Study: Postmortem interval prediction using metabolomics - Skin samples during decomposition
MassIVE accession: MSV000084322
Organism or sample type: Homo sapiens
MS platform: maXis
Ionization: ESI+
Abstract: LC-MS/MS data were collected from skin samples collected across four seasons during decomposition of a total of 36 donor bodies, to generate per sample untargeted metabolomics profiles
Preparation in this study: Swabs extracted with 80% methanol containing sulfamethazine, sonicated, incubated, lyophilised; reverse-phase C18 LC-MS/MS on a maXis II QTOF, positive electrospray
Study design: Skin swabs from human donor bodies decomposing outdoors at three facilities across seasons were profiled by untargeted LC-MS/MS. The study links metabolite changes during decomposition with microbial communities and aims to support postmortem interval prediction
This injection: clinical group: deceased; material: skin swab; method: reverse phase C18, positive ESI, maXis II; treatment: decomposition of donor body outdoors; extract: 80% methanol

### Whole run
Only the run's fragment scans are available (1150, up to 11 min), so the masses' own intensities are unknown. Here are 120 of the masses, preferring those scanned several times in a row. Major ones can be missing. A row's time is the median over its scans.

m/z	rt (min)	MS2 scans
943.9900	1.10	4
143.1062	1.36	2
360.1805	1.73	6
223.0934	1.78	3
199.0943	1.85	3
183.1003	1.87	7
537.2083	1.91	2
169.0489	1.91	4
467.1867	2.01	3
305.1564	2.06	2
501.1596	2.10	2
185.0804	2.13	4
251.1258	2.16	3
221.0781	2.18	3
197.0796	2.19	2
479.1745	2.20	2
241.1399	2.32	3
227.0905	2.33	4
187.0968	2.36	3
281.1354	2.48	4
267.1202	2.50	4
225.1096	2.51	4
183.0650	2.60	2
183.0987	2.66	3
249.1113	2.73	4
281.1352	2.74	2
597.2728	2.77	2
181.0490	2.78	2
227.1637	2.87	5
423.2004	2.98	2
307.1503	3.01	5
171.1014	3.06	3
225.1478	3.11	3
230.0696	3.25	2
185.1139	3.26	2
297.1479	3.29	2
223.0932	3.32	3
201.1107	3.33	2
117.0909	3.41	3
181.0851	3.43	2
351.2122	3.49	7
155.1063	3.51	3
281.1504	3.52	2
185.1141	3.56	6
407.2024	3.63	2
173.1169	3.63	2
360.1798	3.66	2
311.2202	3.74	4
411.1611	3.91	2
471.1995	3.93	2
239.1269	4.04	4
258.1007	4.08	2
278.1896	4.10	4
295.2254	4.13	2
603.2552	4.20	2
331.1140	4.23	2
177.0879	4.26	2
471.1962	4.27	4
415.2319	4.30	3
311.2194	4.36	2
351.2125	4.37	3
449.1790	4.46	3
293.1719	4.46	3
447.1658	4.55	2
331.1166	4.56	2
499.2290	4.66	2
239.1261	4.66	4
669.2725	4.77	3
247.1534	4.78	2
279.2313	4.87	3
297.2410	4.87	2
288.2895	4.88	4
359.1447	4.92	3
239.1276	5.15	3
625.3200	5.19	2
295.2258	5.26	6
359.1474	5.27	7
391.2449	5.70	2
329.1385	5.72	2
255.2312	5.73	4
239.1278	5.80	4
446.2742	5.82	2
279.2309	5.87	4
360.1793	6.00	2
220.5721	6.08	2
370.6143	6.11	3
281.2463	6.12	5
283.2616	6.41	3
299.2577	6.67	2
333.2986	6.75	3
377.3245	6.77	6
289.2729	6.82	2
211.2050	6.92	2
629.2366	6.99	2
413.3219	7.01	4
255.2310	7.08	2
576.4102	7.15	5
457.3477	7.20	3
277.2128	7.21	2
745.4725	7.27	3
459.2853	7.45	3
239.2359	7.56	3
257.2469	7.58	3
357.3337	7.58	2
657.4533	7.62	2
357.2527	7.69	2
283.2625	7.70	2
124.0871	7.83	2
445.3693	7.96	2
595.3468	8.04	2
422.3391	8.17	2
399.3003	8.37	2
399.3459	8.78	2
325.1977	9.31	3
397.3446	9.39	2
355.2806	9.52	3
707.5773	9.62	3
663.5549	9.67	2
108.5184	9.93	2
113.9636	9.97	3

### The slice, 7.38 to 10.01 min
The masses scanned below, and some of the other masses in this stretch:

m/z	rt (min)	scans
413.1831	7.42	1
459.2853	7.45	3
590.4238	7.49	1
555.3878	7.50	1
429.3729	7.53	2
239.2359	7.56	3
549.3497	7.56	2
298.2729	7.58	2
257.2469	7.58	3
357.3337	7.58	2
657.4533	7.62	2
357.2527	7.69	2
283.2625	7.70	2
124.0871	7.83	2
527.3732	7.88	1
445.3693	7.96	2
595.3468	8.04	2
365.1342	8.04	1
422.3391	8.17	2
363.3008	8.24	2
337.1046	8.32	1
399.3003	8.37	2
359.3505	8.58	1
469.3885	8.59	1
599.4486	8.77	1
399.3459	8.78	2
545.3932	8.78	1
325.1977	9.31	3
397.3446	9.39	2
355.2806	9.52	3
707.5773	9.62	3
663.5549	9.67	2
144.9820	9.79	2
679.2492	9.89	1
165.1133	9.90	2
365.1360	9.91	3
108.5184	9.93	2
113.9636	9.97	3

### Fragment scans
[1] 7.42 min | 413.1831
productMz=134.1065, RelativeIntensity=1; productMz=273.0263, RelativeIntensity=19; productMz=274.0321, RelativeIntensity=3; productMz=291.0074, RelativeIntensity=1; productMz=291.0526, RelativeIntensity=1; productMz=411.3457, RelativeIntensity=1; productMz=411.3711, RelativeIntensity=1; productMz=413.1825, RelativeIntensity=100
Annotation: [M+Na]+ of C22H31O4P; best candidate, uncertain: Isodecyl diphenyl phosphate, CC(C)CCCCCCCOP(=O)(Oc1ccccc1)Oc1ccccc1. Likely class: Organic phosphoric acids and derivatives. A better scan would help confirm this.
Possible structures for C22H31O4P [M+Na]+ (probability):
Isodecyl diphenyl phosphate, CC(C)CCCCCCCOP(=O)(Oc1ccccc1)Oc1ccccc1 (52%)
decyl diphenyl phosphate, CCCCCCCCCCOP(=O)(Oc1ccccc1)Oc1ccccc1 (8%)
none of these (40%)
Annotated peaks:
273.0263 = C12H11NaO4P+
413.1825 = C22H31NaO4P+ (precursor)

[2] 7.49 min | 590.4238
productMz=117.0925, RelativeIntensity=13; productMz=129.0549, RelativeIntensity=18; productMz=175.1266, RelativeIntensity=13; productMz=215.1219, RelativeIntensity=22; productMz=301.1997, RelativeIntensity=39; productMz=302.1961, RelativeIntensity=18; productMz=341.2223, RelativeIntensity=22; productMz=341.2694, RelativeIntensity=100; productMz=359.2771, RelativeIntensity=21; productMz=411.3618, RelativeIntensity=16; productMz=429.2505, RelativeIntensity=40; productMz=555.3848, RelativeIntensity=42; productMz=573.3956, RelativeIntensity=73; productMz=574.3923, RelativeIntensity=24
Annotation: Ion formula probably C31H60NO9+. A better scan would help confirm this.
Annotated peaks:
117.0925 = C6H13O2+
129.0549 = C6H9O3+
301.1997 = C16H29O5+
302.1961 = C15H28NO5+
341.2694 = C20H37O4+
359.2771 = C20H39O5+
411.3618 = C29H47O+
555.3848 = C31H55O8+ (H2O + NH3 lost)
573.3956 = C31H57O9+ (NH3 lost)
574.3923 = C30H56NO9+ (CH4 lost)

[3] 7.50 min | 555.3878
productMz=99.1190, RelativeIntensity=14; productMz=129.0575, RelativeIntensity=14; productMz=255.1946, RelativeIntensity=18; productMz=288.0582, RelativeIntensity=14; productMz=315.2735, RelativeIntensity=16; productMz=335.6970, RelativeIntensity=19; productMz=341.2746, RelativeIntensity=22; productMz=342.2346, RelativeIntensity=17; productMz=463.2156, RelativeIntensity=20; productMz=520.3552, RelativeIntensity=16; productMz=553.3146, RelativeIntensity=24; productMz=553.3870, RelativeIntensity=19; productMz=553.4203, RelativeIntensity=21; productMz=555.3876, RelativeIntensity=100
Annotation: Ion formula probably C31H55O8+. This ion alone may not settle the call. Much of the strong signal is not assigned to this ion.

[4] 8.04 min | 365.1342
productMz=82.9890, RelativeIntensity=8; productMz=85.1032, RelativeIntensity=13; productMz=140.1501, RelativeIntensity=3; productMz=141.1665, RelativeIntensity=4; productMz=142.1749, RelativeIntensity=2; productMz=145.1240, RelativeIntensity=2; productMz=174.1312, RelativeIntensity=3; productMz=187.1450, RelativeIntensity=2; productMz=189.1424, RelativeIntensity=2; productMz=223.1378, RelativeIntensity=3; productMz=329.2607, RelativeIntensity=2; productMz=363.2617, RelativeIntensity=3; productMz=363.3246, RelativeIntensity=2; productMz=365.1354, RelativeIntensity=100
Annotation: Ion formula probably C20H22NaO5+. This ion alone may not settle the call.

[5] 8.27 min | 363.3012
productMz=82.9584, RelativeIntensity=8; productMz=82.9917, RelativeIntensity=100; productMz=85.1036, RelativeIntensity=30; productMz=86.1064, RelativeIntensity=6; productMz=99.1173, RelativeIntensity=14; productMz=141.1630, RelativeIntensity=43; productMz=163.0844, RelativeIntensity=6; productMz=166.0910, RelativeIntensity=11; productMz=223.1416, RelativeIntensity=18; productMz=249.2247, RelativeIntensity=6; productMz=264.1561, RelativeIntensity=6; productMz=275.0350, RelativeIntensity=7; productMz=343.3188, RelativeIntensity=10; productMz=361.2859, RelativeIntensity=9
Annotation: By mass alone: 141.1630 C10H21+, 99.1173 C7H15+. No formula scored well. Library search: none.

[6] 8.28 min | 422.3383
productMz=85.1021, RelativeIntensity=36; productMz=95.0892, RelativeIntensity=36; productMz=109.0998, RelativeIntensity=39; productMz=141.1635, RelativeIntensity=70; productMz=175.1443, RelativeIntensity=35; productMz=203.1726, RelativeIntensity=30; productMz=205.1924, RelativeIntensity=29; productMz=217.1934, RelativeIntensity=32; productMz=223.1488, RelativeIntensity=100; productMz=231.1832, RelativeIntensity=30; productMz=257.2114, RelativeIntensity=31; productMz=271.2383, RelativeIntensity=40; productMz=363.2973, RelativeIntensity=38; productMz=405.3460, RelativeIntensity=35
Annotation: By mass alone: 141.1635 C10H21+, 85.1021 C6H13+. No formula scored well. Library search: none.

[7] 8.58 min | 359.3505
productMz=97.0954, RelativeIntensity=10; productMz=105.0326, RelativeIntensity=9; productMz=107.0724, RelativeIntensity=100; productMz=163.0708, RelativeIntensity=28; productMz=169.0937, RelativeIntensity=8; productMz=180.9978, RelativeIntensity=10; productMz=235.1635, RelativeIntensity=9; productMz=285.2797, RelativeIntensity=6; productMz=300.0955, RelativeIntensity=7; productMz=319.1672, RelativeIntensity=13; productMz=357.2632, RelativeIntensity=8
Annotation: Ion formula probably C22H47O3+. A better scan would help confirm this. Much of the strong signal is not assigned to this ion.

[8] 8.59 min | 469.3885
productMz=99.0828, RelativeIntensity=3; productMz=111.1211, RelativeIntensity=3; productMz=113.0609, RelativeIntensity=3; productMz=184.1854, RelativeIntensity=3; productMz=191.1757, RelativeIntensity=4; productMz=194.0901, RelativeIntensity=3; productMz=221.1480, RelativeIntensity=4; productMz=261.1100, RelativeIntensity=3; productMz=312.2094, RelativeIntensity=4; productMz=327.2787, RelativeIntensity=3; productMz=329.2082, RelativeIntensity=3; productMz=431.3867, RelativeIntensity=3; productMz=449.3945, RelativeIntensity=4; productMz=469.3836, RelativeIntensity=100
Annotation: Ion formula probably C26H54NaO5+. This ion alone may not settle the call.

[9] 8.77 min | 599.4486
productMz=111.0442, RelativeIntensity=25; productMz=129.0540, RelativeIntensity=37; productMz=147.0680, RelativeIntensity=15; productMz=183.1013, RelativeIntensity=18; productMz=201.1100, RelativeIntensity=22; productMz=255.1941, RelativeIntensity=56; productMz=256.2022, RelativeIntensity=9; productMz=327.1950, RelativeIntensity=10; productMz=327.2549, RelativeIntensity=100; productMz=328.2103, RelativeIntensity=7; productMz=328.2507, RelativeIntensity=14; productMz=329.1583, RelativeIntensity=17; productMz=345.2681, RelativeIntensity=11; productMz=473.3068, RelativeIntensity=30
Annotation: Likely formula C34H62O8 ([M+H]+, ion C34H63O8+). A better scan would help confirm this.
Annotated peaks:
111.0442 = C6H7O2+
129.0540 = C6H9O3+
183.1013 = C10H15O3+
201.1100 = C10H17O4+
255.1941 = C15H27O3+
327.1950 = C21H27O3+
327.2549 = C19H35O4+
329.1583 = C16H25O7+
473.3068 = C25H45O8+

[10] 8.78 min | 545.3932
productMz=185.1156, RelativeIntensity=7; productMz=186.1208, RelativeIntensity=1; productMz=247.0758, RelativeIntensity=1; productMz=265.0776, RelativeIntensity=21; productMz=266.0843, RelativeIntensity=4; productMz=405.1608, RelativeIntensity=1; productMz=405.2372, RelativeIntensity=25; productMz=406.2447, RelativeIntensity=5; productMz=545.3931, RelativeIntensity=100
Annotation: Formula candidates: C32H53N2O5+ 0.29. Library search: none.

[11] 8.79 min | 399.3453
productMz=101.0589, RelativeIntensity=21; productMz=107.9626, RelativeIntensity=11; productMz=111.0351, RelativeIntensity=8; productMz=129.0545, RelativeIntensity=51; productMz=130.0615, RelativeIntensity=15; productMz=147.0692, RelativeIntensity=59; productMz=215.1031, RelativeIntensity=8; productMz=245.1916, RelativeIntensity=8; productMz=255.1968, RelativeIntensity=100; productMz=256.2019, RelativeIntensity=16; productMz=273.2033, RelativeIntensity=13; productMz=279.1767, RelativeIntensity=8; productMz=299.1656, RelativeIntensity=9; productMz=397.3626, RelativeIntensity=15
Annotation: Ion formula probably C24H47O4+. Likely class: Fatty Acyls.
Possible structures for C24H46O4 [M+H]+ (probability):
bis(7-methyloctyl) hexanedioate, CC(C)CCCCCCOC(=O)CCCCC(=O)OCCCCCCC(C)C (4%)
6-octadecoxy-6-oxohexanoic acid, CCCCCCCCCCCCCCCCCCOC(=O)CCCCC(=O)O (3%)
bis(3,5,5-trimethylhexyl) hexanedioate, CC(CCOC(=O)CCCCC(=O)OCCC(C)CC(C)(C)C)CC(C)(C)C (3%)
none of these (90%)
Annotated peaks:
101.0589 = C5H9O2+
129.0545 = C6H9O3+
255.1968 = C15H27O3+
273.2033 = C15H29O4+

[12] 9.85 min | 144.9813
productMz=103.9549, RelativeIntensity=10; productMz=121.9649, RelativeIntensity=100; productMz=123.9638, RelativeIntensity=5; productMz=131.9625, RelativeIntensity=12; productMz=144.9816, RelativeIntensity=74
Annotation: Likely inorganic or metal-containing ion.

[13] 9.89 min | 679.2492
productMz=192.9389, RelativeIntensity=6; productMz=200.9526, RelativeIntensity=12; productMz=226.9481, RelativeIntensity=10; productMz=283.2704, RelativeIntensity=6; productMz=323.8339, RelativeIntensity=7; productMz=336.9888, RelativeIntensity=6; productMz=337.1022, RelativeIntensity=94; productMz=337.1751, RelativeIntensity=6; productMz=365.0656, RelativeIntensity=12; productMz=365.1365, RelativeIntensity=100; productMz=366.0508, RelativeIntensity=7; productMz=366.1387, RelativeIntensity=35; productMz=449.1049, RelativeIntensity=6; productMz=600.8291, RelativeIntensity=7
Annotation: No formula scored well. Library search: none.

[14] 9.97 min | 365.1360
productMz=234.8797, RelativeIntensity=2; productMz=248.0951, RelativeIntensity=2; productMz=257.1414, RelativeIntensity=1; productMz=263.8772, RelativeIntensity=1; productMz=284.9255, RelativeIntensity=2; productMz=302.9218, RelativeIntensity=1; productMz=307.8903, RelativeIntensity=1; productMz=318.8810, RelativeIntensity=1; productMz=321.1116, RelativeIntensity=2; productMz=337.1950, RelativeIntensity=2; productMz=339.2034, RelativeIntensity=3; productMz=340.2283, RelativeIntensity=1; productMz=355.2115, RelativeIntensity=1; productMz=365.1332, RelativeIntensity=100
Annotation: Ion formula probably C20H22NaO5+. This ion alone may not settle the call.

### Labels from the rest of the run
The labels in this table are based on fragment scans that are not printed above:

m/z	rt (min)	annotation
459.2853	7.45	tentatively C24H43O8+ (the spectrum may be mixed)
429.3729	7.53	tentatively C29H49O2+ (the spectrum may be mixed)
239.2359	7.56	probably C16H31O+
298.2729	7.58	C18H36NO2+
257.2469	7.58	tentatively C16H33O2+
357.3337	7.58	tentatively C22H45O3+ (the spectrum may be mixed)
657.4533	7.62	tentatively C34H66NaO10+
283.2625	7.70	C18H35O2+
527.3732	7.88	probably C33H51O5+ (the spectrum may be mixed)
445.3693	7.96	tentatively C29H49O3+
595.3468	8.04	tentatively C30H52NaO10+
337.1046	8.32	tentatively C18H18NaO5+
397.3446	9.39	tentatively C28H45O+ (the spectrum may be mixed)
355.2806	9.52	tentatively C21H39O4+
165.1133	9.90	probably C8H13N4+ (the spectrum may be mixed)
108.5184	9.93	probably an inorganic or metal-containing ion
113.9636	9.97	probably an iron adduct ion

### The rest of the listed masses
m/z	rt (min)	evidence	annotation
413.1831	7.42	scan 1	tentatively Isodecyl diphenyl phosphate, C22H31O4P [M+Na]+, usually a lab contaminant
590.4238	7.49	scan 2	tentatively C31H60NO9+
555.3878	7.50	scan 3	tentatively C31H55O8+ (the spectrum may be mixed)
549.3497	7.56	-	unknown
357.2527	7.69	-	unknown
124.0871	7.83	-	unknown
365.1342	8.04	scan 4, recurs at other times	tentatively C20H22NaO5+ (perhaps background, or a peak's tail)
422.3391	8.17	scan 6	unknown
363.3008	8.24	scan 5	unknown
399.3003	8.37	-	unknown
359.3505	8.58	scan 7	tentatively C22H47O3+ (the spectrum may be mixed)
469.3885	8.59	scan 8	tentatively C26H54NaO5+
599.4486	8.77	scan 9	probably C34H62O8 [M+H]+
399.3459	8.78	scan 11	tentatively C24H47O4+
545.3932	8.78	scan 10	unknown
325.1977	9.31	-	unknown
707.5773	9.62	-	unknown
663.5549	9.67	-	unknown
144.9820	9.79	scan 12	probably an inorganic or metal-containing ion
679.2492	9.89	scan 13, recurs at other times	unknown (perhaps background, or a peak's tail)
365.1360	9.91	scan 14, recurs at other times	tentatively C20H22NaO5+ (perhaps background, or a peak's tail)